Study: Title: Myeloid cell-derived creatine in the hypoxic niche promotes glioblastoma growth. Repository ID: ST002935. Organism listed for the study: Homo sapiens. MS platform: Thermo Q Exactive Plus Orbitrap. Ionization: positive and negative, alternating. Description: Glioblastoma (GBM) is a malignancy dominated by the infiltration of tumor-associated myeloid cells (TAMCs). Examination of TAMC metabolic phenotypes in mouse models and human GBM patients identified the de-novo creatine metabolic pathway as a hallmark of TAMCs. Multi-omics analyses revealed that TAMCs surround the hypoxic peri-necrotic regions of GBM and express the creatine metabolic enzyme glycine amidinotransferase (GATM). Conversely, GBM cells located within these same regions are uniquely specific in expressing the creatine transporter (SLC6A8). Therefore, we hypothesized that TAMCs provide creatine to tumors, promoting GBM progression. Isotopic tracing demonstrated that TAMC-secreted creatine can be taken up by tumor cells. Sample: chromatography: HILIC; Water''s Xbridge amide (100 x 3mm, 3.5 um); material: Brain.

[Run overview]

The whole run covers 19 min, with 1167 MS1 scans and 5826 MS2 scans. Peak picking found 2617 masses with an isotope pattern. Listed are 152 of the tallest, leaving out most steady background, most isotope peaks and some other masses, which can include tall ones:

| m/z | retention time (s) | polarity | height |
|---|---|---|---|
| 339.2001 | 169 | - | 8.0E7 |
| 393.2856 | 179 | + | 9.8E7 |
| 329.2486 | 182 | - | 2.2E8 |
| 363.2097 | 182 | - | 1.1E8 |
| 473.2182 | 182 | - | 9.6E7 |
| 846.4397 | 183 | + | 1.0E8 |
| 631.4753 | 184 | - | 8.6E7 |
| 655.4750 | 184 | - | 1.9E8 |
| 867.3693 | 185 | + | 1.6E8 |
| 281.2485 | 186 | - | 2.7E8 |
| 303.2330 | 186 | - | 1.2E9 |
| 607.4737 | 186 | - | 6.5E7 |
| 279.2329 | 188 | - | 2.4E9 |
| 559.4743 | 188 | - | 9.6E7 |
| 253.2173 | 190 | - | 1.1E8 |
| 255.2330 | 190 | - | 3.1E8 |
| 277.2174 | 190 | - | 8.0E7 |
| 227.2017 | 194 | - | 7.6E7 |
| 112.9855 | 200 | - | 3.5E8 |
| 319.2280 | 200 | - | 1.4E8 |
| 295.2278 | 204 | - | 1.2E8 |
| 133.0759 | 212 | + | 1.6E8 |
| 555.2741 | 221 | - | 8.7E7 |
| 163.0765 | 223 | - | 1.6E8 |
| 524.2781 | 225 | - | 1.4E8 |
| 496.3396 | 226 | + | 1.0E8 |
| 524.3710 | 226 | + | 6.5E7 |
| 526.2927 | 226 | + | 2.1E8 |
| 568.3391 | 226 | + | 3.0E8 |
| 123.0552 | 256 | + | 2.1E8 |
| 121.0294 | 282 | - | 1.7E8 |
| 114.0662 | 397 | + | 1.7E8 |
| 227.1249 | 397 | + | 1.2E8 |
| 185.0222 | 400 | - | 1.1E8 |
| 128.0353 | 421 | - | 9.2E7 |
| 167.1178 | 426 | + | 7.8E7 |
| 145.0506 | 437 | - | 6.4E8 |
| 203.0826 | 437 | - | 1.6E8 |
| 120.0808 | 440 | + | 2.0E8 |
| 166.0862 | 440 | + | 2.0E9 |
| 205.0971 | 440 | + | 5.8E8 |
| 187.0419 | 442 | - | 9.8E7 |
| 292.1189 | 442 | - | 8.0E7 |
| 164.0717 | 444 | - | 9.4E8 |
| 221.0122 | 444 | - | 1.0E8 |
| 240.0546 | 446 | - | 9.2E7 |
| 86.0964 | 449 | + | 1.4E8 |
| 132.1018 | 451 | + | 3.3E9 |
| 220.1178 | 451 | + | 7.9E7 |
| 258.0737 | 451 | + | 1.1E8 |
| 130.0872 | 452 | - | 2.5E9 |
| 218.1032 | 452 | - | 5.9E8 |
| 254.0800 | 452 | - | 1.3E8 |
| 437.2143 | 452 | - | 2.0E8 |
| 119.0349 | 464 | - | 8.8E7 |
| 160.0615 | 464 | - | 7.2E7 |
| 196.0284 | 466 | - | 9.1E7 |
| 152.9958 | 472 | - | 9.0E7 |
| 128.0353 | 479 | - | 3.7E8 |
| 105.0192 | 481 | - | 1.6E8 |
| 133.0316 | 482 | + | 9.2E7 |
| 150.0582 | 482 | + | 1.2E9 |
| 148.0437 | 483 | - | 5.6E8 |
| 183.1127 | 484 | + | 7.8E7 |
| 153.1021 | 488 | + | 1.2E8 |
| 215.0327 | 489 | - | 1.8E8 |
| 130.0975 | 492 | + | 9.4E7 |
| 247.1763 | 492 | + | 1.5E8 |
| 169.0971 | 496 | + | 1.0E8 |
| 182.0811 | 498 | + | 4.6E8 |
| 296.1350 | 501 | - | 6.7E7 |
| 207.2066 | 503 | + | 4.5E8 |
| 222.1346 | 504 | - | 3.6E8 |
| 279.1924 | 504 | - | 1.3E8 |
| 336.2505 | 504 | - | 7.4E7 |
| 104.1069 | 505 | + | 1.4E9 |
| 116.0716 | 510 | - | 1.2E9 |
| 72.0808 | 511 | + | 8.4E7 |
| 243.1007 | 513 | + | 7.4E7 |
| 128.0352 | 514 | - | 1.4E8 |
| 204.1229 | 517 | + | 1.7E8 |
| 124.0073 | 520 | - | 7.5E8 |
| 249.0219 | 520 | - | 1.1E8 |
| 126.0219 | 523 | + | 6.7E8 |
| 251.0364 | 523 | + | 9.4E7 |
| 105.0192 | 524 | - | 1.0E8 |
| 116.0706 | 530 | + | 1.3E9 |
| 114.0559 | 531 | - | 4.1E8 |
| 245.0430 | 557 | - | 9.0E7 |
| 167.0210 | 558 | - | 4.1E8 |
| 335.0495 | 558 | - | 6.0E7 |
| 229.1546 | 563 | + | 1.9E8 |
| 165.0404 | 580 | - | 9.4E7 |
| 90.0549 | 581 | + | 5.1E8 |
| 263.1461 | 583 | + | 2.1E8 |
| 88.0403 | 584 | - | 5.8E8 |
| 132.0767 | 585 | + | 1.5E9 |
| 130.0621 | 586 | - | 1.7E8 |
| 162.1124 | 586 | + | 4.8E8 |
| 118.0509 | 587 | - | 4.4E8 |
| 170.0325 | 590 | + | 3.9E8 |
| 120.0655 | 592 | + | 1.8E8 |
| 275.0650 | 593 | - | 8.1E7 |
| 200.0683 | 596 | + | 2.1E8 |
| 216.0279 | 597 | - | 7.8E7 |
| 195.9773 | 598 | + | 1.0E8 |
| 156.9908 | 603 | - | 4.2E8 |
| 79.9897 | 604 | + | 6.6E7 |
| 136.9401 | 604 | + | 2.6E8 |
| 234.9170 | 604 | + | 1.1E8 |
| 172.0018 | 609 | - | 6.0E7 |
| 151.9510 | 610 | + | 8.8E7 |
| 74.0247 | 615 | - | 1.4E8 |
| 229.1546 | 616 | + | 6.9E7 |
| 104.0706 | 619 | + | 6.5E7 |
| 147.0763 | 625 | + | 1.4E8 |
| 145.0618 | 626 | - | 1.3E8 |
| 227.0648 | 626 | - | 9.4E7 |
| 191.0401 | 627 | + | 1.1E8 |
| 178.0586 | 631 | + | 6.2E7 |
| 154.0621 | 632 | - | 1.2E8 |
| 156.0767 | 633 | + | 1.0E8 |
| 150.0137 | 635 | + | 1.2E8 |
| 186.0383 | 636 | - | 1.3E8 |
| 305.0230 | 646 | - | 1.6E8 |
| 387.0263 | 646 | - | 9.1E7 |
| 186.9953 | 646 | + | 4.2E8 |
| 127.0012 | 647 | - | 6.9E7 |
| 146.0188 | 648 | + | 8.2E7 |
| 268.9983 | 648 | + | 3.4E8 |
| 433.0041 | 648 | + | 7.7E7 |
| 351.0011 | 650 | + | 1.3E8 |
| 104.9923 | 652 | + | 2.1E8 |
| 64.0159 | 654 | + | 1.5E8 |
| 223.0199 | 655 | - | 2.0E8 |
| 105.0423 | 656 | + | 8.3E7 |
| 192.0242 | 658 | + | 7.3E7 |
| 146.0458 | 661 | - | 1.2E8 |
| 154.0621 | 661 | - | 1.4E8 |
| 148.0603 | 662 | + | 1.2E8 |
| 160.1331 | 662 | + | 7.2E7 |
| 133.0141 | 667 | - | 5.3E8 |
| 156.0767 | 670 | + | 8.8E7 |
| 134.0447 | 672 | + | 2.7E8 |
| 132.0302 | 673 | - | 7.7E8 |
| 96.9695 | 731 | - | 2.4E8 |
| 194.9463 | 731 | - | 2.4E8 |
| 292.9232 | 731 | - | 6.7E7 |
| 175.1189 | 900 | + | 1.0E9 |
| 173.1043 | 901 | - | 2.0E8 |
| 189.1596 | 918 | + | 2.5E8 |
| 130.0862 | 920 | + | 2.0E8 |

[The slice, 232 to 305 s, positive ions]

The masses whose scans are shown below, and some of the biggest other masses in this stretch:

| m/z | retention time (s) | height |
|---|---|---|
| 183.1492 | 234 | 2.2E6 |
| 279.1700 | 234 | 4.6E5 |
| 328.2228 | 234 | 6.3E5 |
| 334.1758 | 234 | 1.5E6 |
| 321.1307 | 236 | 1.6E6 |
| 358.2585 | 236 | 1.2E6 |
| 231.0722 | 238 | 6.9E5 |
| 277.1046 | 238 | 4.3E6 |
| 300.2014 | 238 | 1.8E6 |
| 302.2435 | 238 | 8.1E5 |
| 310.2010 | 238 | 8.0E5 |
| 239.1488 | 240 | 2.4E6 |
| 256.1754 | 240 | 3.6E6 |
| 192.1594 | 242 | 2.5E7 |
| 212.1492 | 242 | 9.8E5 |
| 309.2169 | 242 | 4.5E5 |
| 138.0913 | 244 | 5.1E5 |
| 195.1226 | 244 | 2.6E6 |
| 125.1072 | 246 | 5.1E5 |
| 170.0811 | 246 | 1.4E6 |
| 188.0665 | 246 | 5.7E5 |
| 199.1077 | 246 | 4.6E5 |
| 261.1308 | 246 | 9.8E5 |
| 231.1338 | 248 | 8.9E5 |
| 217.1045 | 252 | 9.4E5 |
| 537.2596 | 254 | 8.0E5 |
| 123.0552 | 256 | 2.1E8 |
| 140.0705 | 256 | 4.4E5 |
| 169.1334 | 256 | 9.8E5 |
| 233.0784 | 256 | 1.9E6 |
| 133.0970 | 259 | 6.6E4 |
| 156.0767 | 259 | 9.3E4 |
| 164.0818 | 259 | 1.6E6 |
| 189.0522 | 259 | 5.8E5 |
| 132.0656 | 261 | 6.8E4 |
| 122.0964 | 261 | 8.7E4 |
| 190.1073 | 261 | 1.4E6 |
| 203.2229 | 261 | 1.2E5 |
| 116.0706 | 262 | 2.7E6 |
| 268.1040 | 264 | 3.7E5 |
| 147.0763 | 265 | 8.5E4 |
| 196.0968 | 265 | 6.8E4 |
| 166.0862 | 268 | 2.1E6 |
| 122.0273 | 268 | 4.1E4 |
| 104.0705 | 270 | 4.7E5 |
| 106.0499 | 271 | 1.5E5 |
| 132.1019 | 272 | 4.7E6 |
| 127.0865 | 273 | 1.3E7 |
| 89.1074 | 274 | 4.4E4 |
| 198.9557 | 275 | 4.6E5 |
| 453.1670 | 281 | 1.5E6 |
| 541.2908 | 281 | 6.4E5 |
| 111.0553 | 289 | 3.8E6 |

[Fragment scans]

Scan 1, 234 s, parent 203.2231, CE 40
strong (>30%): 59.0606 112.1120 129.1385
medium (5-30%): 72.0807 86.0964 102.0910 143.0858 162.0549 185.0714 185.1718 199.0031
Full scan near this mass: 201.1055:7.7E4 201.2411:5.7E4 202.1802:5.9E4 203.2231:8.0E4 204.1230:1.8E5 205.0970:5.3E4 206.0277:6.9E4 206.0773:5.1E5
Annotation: Composition C10H27N4+; not identified further.

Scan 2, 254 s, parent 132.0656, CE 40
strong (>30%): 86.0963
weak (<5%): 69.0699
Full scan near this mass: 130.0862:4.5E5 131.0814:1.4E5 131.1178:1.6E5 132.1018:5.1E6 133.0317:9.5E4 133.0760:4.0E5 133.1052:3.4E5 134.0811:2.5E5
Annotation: Composition C5H10NO3+; not identified further. This scan alone may not settle the call. Much of the strong signal is not assigned to this ion. The spectrum may be mixed.

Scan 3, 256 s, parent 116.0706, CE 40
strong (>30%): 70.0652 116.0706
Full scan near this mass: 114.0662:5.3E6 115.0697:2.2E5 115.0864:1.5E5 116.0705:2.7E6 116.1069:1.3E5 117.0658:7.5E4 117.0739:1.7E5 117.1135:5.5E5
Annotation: Likely formula C5H9NO2 ([M+H]+, ion C5H10NO2+). Estimated probability 0.78. Likely class: Carboxylic acids and derivatives.
Possible structures for C5H9NO2 [M+H]+ (probability):
0.36 Proline, O=C(O)C1CCCN1
0.64 something else
Peaks:
70.0652 C4H8N+ (CH2O2 lost)
116.0706 precursor

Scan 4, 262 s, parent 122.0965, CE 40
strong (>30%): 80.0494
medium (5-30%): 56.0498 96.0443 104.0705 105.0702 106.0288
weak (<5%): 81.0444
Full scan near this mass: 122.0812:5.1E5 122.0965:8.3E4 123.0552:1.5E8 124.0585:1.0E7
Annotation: Composition C8H12N+; not identified further. Estimated probability 0.99.
Peaks:
56.0498 C3H6N+ (C5H6 lost)
80.0494 C5H6N+ (C3H6 lost)
105.0702 C8H9+ (NH3 lost)

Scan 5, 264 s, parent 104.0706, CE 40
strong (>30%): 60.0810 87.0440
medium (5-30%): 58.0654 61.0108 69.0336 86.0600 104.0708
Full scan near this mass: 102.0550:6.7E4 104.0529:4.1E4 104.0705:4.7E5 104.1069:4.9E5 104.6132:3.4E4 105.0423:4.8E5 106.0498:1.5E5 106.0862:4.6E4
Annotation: Likely formula C4H9NO2 ([M+H]+, ion C4H10NO2+). Estimated probability 0.88.
Possible structures for C4H9NO2 [M+H]+ (probability):
0.29 gamma-Aminobutyric acid, NCCCC(=O)O
0.04 3-Aminobutanoic acid, CC(N)CC(=O)O
0.67 something else
Peaks:
58.0654 C3H8N+ (CH2O2 lost)
60.0810 C3H10N+ (CO2 lost)
69.0336 C4H5O+ (H2O + NH3 lost)
86.0600 C4H8NO+ (H2O lost)
87.0440 C4H7O2+ (NH3 lost)
104.0708 precursor

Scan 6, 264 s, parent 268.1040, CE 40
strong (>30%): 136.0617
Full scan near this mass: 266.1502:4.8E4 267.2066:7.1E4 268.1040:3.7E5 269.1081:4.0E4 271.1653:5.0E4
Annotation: Composition C10H14N5O4+; not identified further. Estimated probability 0.98.
Possible structures for C10H13N5O4 [M+H]+ (probability):
0.14 2-(hydroxymethyl)-5-(2-imino-1H-purin-9-yl)oxolane-3,4-diol, N=c1nc2c(c[nH]1)ncn2C1OC(CO)C(O)C1O
0.08 Adenosine, Nc1ncnc2c1ncn2C1OC(CO)C(O)C1O
0.04 2-(6-aminopurin-9-yl)oxane-3,4,5-triol, Nc1ncnc2c1ncn2C1OCC(O)C(O)C1O
0.74 something else
Peaks:
136.0617 C5H6N5+

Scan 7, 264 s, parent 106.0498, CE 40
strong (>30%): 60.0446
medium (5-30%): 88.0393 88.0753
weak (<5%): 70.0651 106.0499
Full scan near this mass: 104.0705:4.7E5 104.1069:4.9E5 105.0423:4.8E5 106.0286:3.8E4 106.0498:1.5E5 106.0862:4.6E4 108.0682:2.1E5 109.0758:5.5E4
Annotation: Likely formula C3H7NO3 ([M+H]+, ion C3H8NO3+). Estimated probability 1.00. Likely class: Carboxylic acids and derivatives.
Possible structures for C3H7NO3 [M+H]+ (probability):
0.46 SERINE, NC(CO)C(=O)O
0.54 something else
Peaks:
60.0446 C2H6NO+ (CH2O2 lost)
88.0393 C3H6NO2+ (H2O lost)
106.0499 precursor

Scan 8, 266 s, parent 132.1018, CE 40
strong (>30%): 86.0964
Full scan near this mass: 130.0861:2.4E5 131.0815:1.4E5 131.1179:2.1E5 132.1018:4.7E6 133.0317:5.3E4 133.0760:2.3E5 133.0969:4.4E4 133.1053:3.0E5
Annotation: Tentatively Isoleucine, CCC(C)C(N)C(=O)O or a related isomer (C6H13NO2, [M+H]+). Estimated probability 0.53.
Peaks:
86.0964 C5H12N+ (CH2O2 lost)

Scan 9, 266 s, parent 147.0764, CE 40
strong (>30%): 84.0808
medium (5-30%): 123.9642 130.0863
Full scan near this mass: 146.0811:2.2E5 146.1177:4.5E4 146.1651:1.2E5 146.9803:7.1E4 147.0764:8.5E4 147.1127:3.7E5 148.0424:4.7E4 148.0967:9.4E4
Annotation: Composition C5H11N2O3+; not identified further. The spectrum may be mixed.

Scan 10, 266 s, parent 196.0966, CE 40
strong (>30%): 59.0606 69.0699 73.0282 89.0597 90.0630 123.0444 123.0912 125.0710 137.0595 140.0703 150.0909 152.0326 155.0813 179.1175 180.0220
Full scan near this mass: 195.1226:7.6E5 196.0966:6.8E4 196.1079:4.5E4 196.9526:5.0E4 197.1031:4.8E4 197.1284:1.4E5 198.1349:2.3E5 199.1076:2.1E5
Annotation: Composition C10H14NO3+; not identified further. Estimated probability 0.99.
Peaks:
69.0699 C5H9+
73.0282 C3H5O2+
89.0597 C4H9O2+
123.0444 C7H7O2+ (C3H7NO lost)
137.0595 C8H9O2+ (C2H5NO lost)
140.0703 C7H10NO2+ (C3H4O lost)
150.0909 C9H12NO+ (CH2O2 lost)

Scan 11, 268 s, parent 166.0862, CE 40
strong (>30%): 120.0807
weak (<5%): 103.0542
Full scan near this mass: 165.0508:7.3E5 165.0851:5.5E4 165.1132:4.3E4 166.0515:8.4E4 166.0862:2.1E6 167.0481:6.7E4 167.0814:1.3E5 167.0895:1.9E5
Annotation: Putatively Phenylalanine (C9H11NO2, [M+H]+): NC(Cc1ccccc1)C(=O)O. Compound class: Organic acids and derivatives > Carboxylic acids and derivatives.
Peaks:
103.0542 C8H7+ (CH5NO2 lost)
120.0807 C8H10N+ (CH2O2 lost)

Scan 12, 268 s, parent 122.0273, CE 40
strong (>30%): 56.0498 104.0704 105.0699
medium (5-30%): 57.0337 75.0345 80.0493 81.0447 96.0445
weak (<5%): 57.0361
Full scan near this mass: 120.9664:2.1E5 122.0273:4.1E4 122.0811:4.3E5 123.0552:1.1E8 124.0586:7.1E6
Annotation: Composition C3H8NO2S+; not identified further. The spectrum may be mixed.

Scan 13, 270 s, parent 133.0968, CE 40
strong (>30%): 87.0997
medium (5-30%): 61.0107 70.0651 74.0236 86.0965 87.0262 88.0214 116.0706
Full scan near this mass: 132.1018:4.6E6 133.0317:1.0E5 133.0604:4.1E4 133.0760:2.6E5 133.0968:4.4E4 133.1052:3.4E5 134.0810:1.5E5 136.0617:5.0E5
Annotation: Composition C5H13N2O2+; not identified further. The spectrum may be mixed.

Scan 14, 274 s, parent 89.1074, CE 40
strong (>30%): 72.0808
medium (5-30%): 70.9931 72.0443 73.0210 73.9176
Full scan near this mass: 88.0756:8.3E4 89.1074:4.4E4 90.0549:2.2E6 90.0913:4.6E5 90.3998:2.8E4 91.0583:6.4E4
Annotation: Likely formula C4H12N2 ([M+H]+, ion C4H13N2+). Estimated probability 0.87.
Possible structures for C4H12N2 [M+H]+ (probability):
0.41 Putrescine, NCCCCN
0.59 something else
Peaks:
72.0808 C4H10N+ (NH3 lost)

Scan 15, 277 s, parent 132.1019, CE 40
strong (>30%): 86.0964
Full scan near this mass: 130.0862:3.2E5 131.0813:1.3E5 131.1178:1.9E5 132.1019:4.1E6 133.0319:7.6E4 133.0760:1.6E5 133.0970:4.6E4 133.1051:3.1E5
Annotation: Likely formula C6H13NO2 ([M+H]+, ion C6H14NO2+). Estimated probability 0.78. Likely class: Carboxylic acids and derivatives.
Possible structures for C6H13NO2 [M+H]+ (probability):
0.36 Leucine, CC(C)CC(N)C(=O)O
0.10 Isoleucine, CCC(C)C(N)C(=O)O
0.03 Norleucine, CCCCC(N)C(=O)O
0.51 something else
Peaks:
86.0964 C5H12N+ (CH2O2 lost)

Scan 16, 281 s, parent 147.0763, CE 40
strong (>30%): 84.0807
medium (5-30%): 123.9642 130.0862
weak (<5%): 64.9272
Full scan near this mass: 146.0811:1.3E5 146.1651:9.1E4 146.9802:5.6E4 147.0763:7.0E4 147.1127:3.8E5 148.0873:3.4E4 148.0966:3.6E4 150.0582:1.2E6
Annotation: Likely formula C5H10N2O3 ([M+H]+, ion C5H11N2O3+). The spectrum may be mixed.

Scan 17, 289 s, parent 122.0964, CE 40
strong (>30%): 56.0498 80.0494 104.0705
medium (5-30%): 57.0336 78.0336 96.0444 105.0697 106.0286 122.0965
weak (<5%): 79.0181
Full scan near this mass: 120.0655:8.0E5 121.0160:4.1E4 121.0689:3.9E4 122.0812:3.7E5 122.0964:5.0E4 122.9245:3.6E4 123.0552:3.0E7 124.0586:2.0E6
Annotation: Likely formula C8H11N ([M+H]+, ion C8H12N+). Estimated probability 0.82. The spectrum may be mixed.
Possible structures for C8H11N [M+H]+ (probability):
0.10 2-prop-1-enyl-2,3-dihydropyridine, CC=CC1CC=CC=N1
0.05 Phenethylamine, NCCc1ccccc1
0.85 something else
Peaks:
56.0498 C3H6N+ (C5H6 lost)
78.0336 C5H4N+ (C3H8 lost)
80.0494 C5H6N+ (C3H6 lost)
105.0697 C8H9+ (NH3 lost)
122.0965 precursor

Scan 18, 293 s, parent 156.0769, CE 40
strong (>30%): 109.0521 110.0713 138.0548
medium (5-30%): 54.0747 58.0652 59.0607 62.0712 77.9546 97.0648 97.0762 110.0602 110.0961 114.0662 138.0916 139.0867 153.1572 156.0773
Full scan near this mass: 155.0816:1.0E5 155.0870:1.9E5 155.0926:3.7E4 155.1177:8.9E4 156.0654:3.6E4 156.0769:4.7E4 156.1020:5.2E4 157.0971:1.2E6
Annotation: Tentative composition C6H10N3O2+. The call may need more than this one scan. The spectrum may be mixed.

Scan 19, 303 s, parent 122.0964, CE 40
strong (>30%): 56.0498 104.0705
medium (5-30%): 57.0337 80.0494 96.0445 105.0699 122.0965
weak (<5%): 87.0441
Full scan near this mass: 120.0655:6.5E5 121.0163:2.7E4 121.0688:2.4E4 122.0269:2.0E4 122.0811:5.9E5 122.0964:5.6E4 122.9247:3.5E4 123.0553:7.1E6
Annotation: Composition C8H12N+; not identified further. The spectrum may be mixed.

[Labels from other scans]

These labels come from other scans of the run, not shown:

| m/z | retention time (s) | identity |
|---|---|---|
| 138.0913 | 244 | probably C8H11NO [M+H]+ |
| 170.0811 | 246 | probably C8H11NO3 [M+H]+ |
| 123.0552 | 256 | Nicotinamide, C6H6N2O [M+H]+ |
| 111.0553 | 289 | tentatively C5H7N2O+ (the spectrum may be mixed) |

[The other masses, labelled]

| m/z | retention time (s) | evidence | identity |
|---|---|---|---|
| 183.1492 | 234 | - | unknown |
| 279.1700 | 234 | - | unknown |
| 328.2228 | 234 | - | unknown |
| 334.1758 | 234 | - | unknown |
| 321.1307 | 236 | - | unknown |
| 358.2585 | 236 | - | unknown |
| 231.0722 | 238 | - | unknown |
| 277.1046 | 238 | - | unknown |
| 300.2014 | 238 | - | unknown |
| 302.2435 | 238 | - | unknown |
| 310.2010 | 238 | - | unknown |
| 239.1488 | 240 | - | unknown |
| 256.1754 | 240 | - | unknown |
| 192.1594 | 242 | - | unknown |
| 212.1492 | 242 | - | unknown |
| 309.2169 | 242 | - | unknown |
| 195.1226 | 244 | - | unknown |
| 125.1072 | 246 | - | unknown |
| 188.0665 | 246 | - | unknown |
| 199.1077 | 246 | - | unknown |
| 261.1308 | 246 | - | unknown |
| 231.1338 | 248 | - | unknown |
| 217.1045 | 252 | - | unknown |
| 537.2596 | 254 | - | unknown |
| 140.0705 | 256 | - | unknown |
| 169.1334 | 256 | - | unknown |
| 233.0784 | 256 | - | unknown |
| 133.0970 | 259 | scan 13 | probably C5H13N2O2+ (the spectrum may be mixed) |
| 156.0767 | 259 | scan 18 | tentatively C6H10N3O2+ (the spectrum may be mixed) |
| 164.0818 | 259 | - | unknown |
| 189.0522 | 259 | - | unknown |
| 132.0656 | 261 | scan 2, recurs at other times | probably C5H10NO3+ (the spectrum may be mixed) (perhaps background, or a peak's tail) |
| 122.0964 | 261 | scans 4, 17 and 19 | probably C8H11N [M+H]+ (the spectrum may be mixed) |
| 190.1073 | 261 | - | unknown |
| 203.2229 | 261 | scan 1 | probably C10H27N4+ |
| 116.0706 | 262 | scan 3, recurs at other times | probably C5H9NO2 [M+H]+ (perhaps background, or a peak's tail) |
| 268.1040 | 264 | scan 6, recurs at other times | C10H14N5O4+ (perhaps background, or a peak's tail) |
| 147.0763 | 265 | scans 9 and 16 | probably C5H10N2O3 [M+H]+ (the spectrum may be mixed) |
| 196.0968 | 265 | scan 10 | C10H14NO3+ |
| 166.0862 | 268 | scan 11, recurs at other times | putatively Phenylalanine, C9H11NO2 [M+H]+ (perhaps background, or a peak's tail) |
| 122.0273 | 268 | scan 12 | probably C3H8NO2S+ (the spectrum may be mixed) |
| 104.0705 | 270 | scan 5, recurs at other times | probably C4H9NO2 [M+H]+ (perhaps background, or a peak's tail) |
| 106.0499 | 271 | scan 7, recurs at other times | probably C3H7NO3 [M+H]+ (perhaps background, or a peak's tail) |
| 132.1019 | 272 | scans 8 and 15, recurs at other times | tentatively Isoleucine or an isomer, C6H13NO2 [M+H]+ (perhaps background, or a peak's tail) |
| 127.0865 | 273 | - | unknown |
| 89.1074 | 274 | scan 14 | probably C4H12N2 [M+H]+ |
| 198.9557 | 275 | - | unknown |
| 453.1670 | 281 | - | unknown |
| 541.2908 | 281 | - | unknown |